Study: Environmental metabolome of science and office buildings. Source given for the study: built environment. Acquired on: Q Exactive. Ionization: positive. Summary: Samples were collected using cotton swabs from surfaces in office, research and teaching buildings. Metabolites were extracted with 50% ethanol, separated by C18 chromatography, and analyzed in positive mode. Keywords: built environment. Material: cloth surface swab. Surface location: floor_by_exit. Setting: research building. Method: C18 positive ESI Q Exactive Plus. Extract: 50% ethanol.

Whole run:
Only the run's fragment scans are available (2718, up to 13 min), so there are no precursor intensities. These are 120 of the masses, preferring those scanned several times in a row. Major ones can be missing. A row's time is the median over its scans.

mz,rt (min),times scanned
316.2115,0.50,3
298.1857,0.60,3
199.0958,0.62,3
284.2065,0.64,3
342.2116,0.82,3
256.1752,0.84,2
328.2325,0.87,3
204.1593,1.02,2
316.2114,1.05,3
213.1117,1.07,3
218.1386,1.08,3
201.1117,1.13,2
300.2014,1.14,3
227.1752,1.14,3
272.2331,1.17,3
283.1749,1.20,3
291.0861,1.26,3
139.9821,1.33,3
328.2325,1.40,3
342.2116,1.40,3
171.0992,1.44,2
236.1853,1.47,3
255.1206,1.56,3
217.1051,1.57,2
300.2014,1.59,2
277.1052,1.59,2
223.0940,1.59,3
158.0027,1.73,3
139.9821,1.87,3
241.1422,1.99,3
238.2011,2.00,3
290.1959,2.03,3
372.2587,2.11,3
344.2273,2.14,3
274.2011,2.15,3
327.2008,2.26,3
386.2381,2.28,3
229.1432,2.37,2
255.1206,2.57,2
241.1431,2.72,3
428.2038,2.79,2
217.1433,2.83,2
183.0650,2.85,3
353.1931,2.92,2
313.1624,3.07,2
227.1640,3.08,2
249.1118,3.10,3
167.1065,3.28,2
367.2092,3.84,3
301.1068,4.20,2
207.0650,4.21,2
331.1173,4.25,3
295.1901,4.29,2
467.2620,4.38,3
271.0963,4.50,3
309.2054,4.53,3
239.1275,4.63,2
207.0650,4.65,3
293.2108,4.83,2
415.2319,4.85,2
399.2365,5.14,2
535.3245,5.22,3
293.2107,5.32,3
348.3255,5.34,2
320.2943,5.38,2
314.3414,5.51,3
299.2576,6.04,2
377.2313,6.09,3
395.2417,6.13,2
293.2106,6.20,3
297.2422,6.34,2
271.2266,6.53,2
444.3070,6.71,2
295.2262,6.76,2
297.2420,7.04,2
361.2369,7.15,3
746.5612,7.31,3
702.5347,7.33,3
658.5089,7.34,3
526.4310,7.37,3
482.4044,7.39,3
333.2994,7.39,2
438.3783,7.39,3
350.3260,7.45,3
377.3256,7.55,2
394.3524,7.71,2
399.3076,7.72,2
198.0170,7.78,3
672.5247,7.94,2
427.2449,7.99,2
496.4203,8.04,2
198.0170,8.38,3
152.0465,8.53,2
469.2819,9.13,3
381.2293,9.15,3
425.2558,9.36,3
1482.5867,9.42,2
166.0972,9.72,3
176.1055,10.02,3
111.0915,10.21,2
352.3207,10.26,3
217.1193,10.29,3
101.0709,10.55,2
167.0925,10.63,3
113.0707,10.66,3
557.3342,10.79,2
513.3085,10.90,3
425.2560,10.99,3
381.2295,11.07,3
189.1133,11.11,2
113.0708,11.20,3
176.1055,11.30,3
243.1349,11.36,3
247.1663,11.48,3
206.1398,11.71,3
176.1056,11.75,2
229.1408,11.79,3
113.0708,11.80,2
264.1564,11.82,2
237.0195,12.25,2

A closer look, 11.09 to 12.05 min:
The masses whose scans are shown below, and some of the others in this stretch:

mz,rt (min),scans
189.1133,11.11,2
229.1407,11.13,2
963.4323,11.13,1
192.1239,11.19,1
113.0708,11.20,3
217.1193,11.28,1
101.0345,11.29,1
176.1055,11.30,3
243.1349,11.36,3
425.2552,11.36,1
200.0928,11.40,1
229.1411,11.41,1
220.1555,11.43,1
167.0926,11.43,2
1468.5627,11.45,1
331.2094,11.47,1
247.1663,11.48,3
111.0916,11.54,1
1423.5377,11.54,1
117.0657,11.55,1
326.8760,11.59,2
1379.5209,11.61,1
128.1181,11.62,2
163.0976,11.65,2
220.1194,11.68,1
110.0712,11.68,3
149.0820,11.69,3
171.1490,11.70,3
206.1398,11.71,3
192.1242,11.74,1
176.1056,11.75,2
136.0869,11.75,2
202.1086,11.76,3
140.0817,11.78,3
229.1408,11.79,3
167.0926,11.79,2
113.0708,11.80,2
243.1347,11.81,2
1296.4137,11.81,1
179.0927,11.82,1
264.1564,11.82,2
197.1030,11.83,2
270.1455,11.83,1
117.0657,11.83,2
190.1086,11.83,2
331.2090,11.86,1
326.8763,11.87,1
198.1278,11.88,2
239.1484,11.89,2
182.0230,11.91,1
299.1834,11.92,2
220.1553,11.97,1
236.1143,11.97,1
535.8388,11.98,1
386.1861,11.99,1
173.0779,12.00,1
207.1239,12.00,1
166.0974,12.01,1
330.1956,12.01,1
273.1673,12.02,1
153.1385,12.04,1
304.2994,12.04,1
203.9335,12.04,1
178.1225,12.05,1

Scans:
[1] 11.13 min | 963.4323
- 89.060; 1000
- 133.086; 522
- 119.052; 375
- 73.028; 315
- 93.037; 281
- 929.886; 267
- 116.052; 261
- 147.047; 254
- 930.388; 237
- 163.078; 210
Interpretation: Low-mass fragments fit 133.086 C6H13O3+, 89.060 C4H9O2+, 73.028 C3H5O2+. Possible markers: 133.086 (polyethylene glycol unit), 89.060 (polyethylene glycol unit).

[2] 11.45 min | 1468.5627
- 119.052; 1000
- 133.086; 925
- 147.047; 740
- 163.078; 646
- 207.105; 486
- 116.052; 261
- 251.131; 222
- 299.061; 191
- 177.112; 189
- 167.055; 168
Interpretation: Low-mass fragments fit 133.086 C6H13O3+. Possible markers: 133.086 (polyethylene glycol unit).

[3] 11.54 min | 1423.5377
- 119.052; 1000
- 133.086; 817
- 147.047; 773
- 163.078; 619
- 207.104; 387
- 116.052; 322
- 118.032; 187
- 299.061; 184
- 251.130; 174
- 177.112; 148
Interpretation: Low-mass fragments fit 133.086 C6H13O3+. Possible markers: 133.086 (polyethylene glycol unit).

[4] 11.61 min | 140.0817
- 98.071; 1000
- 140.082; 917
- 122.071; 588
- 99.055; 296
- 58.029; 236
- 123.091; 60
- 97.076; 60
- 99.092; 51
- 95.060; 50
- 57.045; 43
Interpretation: The ion is C6H10N3O+. Estimated probability 0.99.
Fragment ions: 140.082 precursor | 122.071 C6H8N3+ | 99.055 C4H7N2O+ | 98.071 C4H8N3+ | 97.076 C5H9N2+ | 95.060 C5H7N2+ | 58.029 C2H4NO+ | 57.045 C2H5N2+

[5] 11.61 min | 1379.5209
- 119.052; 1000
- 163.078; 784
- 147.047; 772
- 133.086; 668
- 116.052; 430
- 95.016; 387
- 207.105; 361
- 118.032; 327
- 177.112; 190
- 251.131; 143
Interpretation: Low-mass fragments fit 133.086 C6H13O3+. Possible markers: 133.086 (polyethylene glycol unit).

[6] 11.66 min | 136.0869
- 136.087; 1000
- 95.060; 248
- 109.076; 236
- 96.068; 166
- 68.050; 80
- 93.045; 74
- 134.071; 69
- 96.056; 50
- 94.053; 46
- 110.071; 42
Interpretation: The ion is C7H10N3+. Estimated probability 0.94.
Fragment ions: 136.087 precursor | 110.071 C5H8N3+ | 109.076 C6H9N2+ | 96.056 C4H6N3+ | 95.060 C5H7N2+ | 94.053 C5H6N2+• | 93.045 C5H5N2+ | 68.050 C4H6N+

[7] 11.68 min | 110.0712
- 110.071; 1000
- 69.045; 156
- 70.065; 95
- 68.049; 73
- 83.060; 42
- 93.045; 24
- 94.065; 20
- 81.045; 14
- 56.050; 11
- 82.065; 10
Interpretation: The ion is C5H8N3+. Estimated probability 1.00.
Fragment ions: 110.071 precursor | 93.045 C5H5N2+ | 83.060 C4H7N2+ | 81.045 C4H5N2+ | 70.065 C4H8N+ | 69.045 C3H5N2+ | 68.049 C4H6N+ | 56.050 C3H6N+

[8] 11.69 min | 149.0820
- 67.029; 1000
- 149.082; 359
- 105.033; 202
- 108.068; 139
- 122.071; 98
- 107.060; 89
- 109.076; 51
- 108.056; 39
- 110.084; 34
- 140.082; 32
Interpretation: The ion is C7H9N4+. Estimated probability 1.00.
Fragment ions: 149.082 precursor | 122.071 C6H8N3+ | 109.076 C6H9N2+ | 108.068 C6H8N2+• | 107.060 C6H7N2+ | 67.029 C3H3N2+

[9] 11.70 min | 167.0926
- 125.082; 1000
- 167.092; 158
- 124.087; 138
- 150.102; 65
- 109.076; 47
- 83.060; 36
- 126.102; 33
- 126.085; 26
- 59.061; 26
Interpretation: C7H11N4O+; most likely C7H10N4O as [M+H]+. No structure assigned. Estimated probability 0.95. Likely class: Organonitrogen compounds.
Candidates for C7H10N4O [M+H]+, with the chance of each: 6% CC(=O)Nc1nc(C)nc(C)n1 (in silico) | 5% CC(=O)Nc1nnc(C)c(C)n1 (in silico) | 4% N-[6-(methylamino)pyrimidin-4-yl]acetamide, CNc1cc(NC(C)=O)ncn1 | 85% none of these
Fragment ions: 167.092 precursor | 125.082 C5H9N4+ | 124.087 C6H10N3+ | 109.076 C6H9N2+

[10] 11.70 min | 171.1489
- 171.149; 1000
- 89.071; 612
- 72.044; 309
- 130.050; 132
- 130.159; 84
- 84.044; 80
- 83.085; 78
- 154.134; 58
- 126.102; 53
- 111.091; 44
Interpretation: C9H19N2O+; most likely C9H18N2O as [M+H]+. No structure assigned. Estimated probability 0.90.
Candidates for C9H18N2O [M+H]+, with the chance of each: 25% 3-Cyclohexyl-1,1-dimethylurea, CN(C)C(=O)NC1CCCCC1 | 75% none of these
Fragment ions: 171.149 precursor | 111.091 C6H11N2+ | 89.071 C3H9N2O+ | 84.044 C4H6NO+ | 83.085 C6H11+ | 72.044 C3H6NO+

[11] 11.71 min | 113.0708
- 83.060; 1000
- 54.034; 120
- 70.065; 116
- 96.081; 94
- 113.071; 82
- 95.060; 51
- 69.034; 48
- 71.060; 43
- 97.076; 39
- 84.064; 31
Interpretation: The ion is C5H9N2O+. Estimated probability 1.00.
Fragment ions: 113.071 precursor | 95.060 C5H7N2+ | 83.060 C4H7N2+ | 71.060 C3H7N2+ | 70.065 C4H8N+ | 69.034 C4H5O+ | 54.034 C3H4N+

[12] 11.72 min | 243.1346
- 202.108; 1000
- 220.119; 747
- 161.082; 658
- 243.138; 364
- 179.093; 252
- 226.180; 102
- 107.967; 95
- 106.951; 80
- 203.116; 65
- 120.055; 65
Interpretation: The ion is C12H15N6+. Another ion of the same compound would help confirm this. Estimated probability 0.97.
Fragment ions: 202.108 C10H12N5+ | 161.082 C8H9N4+ | 120.055 C6H6N3+

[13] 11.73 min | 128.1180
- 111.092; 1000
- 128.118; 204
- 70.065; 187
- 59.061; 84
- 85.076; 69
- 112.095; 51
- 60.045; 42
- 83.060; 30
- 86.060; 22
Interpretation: The ion is C6H14N3+. Estimated probability 1.00.
Candidates for C6H13N3 [M+H]+, with the chance of each: 10% 2-(2-methyl-4,5-dihydroimidazol-1-yl)ethanamine, CC1=NCCN1CCN | 90% none of these
Fragment ions: 128.118 precursor | 111.092 C6H11N2+ | 85.076 C4H9N2+ | 70.065 C4H8N+ | 59.061 C2H7N2+

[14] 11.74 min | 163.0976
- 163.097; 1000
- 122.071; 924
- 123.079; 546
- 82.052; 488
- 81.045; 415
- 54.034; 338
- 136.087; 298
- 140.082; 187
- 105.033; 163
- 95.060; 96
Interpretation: The ion is C8H11N4+. Estimated probability 1.00.
Fragment ions: 163.097 precursor | 136.087 C7H10N3+ | 123.079 C6H9N3+• | 122.071 C6H8N3+ | 95.060 C5H7N2+ | 81.045 C4H5N2+ | 54.034 C3H4N+

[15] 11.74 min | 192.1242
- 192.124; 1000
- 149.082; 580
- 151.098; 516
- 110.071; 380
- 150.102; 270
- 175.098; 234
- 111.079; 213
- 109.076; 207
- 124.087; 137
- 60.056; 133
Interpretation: The ion is C9H14N5+. Estimated probability 0.98.
Fragment ions: 192.124 precursor | 175.098 C9H11N4+ | 151.098 C7H11N4+ | 150.102 C8H12N3+ | 149.082 C7H9N4+ | 124.087 C6H10N3+ | 110.071 C5H8N3+ | 109.076 C6H9N2+

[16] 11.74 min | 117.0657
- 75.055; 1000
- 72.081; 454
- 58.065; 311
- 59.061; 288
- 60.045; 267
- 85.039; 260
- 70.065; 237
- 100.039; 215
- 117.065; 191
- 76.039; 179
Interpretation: C4H9N2O2+; most likely C4H8N2O2 as [M+H]+. No structure assigned. Estimated probability 0.92.
Candidates for C4H8N2O2 [M+H]+, with the chance of each: 11% CC(=O)NNC(C)=O | 4% N-Acetylglycinamide, CC(=O)NCC(N)=O | 85% none of these
Fragment ions: 117.065 precursor | 100.039 C4H6NO2+ | 85.039 C3H5N2O+ | 76.039 C2H6NO2+ | 75.055 C2H7N2O+ | 60.045 C2H6NO+ | 59.061 C2H7N2+ | 58.065 C3H8N+

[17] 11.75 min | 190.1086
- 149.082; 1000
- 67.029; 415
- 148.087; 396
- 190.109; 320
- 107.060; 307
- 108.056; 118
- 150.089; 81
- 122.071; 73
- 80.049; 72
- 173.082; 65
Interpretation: The ion is C9H12N5+. Estimated probability 0.99.
Fragment ions: 190.109 precursor | 173.082 C9H9N4+ | 149.082 C7H9N4+ | 148.087 C8H10N3+ | 122.071 C6H8N3+ | 108.056 C5H6N3+ | 107.060 C6H7N2+ | 80.049 C5H6N+ | 67.029 C3H3N2+

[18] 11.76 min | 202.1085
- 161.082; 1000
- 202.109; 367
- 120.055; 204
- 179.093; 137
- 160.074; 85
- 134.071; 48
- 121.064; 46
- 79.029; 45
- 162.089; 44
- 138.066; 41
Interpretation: The ion is C10H12N5+. Estimated probability 0.99.
Fragment ions: 202.109 precursor | 161.082 C8H9N4+ | 134.071 C7H8N3+ | 120.055 C6H6N3+ | 79.029 C4H3N2+

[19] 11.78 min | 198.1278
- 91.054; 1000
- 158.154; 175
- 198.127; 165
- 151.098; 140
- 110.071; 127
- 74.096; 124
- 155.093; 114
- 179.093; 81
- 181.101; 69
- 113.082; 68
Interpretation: The ion is C14H16N+. Estimated probability 1.00.
Fragment ions: 198.127 precursor | 181.101 C14H13+ | 91.054 C7H7+

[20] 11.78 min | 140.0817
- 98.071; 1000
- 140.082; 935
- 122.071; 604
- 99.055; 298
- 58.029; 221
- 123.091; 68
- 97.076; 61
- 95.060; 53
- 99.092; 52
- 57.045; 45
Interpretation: The ion is C6H10N3O+. Estimated probability 0.99.
Fragment ions: 140.082 precursor | 122.071 C6H8N3+ | 99.055 C4H7N2O+ | 98.071 C4H8N3+ | 97.076 C5H9N2+ | 95.060 C5H7N2+ | 58.029 C2H4NO+ | 57.045 C2H5N2+

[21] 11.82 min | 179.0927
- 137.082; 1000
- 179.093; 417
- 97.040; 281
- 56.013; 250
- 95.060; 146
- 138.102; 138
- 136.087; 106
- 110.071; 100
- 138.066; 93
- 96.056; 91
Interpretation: The ion is C8H11N4O+. Estimated probability 0.97.
Fragment ions: 179.093 precursor | 138.066 C6H8N3O+ | 137.082 C6H9N4+ | 136.087 C7H10N3+ | 110.071 C5H8N3+ | 97.040 C4H5N2O+ | 96.056 C4H6N3+ | 95.060 C5H7N2+ | 56.013 C2H2NO+

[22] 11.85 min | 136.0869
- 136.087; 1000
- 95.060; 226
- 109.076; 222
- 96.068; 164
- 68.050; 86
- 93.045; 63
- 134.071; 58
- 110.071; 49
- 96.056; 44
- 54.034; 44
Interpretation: The ion is C7H10N3+. Estimated probability 0.94.
Fragment ions: 136.087 precursor | 110.071 C5H8N3+ | 109.076 C6H9N2+ | 96.056 C4H6N3+ | 95.060 C5H7N2+ | 93.045 C5H5N2+ | 68.050 C4H6N+ | 54.034 C3H4N+

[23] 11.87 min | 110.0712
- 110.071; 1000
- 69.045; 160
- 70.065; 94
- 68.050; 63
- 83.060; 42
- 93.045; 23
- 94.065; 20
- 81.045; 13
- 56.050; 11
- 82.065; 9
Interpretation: The ion is C5H8N3+. Estimated probability 1.00.
Fragment ions: 110.071 precursor | 93.045 C5H5N2+ | 83.060 C4H7N2+ | 81.045 C4H5N2+ | 70.065 C4H8N+ | 69.045 C3H5N2+ | 68.050 C4H6N+ | 56.050 C3H6N+

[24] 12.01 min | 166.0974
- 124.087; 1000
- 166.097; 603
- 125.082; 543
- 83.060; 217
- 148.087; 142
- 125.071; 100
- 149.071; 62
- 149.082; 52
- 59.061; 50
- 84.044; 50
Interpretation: C8H12N3O+; most likely C8H11N3O as [M+H]+. No structure assigned. Estimated probability 0.89.
Candidates for C8H11N3O [M+H]+, with the chance of each: 9% N-(2,5-dimethylpyrimidin-4-yl)acetamide, CC(=O)Nc1nc(C)ncc1C (in silico) | 4% CC(=O)Nc1cnc(C)nc1C (in silico) | 4% CC(=O)Nc1nc(C)cnc1C (in silico) | 83% none of these
Fragment ions: 166.097 precursor | 149.071 C8H9N2O+ | 148.087 C8H10N3+ | 125.071 C6H9N2O+ | 124.087 C6H10N3+ | 84.044 C4H6NO+ | 83.060 C4H7N2+ | 59.061 C2H7N2+

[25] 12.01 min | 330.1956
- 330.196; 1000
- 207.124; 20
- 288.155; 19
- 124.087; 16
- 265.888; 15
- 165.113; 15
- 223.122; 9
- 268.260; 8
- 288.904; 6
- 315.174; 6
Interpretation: Low-mass fragments fit 165.113 C8H13N4+, 124.087 C6H10N3+.

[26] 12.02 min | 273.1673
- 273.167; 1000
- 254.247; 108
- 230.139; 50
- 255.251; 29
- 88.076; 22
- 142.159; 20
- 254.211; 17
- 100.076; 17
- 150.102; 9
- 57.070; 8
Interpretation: Low-mass fragments fit 150.102 C8H12N3+, 142.159 C9H20N+, 100.076 C5H10NO+, 88.076 C4H10NO+, 57.070 C4H9+.

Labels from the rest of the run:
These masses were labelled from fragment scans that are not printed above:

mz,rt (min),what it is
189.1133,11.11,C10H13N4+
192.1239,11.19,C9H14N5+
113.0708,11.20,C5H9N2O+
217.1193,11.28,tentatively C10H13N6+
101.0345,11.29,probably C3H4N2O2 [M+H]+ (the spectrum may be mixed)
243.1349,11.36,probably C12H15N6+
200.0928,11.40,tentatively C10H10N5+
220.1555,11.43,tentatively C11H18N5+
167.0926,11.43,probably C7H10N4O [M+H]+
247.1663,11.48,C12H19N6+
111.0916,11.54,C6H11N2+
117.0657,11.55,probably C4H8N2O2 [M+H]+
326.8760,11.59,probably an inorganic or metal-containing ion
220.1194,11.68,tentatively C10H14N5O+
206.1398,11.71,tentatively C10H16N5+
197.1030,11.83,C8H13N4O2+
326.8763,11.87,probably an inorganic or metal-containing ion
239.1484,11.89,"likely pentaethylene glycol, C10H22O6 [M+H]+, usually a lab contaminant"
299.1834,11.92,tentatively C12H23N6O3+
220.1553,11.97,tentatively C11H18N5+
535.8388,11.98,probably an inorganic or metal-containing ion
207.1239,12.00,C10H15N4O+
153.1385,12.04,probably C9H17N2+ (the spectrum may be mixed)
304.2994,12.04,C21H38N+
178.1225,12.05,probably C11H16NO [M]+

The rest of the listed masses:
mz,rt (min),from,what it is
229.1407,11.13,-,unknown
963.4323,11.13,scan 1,unknown
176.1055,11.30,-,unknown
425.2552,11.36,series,"likely an ethoxylated polymer, in a series with steps of C2H4O"
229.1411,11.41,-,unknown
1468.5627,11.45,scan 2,unknown
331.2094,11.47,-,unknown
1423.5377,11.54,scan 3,unknown
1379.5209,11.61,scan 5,unknown
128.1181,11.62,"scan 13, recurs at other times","C6H14N3+ (perhaps background, or a peak's tail)"
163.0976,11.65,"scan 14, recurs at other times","C8H11N4+ (perhaps background, or a peak's tail)"
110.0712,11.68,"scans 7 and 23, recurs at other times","C5H8N3+ (perhaps background, or a peak's tail)"
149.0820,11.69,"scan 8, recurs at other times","C7H9N4+ (perhaps background, or a peak's tail)"
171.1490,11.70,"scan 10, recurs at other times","probably C9H18N2O [M+H]+ (perhaps background, or a peak's tail)"
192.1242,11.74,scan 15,C9H14N5+
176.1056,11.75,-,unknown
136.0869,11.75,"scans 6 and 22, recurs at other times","C7H10N3+ (perhaps background, or a peak's tail)"
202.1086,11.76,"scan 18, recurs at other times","C10H12N5+ (perhaps background, or a peak's tail)"
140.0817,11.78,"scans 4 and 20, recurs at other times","C6H10N3O+ (perhaps background, or a peak's tail)"
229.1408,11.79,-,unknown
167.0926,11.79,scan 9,probably C7H10N4O [M+H]+
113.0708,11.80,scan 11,C5H9N2O+
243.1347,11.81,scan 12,probably C12H15N6+
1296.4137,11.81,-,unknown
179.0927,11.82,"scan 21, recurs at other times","C8H11N4O+ (perhaps background, or a peak's tail)"
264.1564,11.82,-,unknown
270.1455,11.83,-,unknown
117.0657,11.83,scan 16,probably C4H8N2O2 [M+H]+
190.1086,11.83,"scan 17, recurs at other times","C9H12N5+ (perhaps background, or a peak's tail)"
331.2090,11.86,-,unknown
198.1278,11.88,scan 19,C14H16N+
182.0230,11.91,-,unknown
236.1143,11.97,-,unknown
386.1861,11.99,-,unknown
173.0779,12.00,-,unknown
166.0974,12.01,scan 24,probably C8H11N3O [M+H]+
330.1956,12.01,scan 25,unknown
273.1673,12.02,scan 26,unknown
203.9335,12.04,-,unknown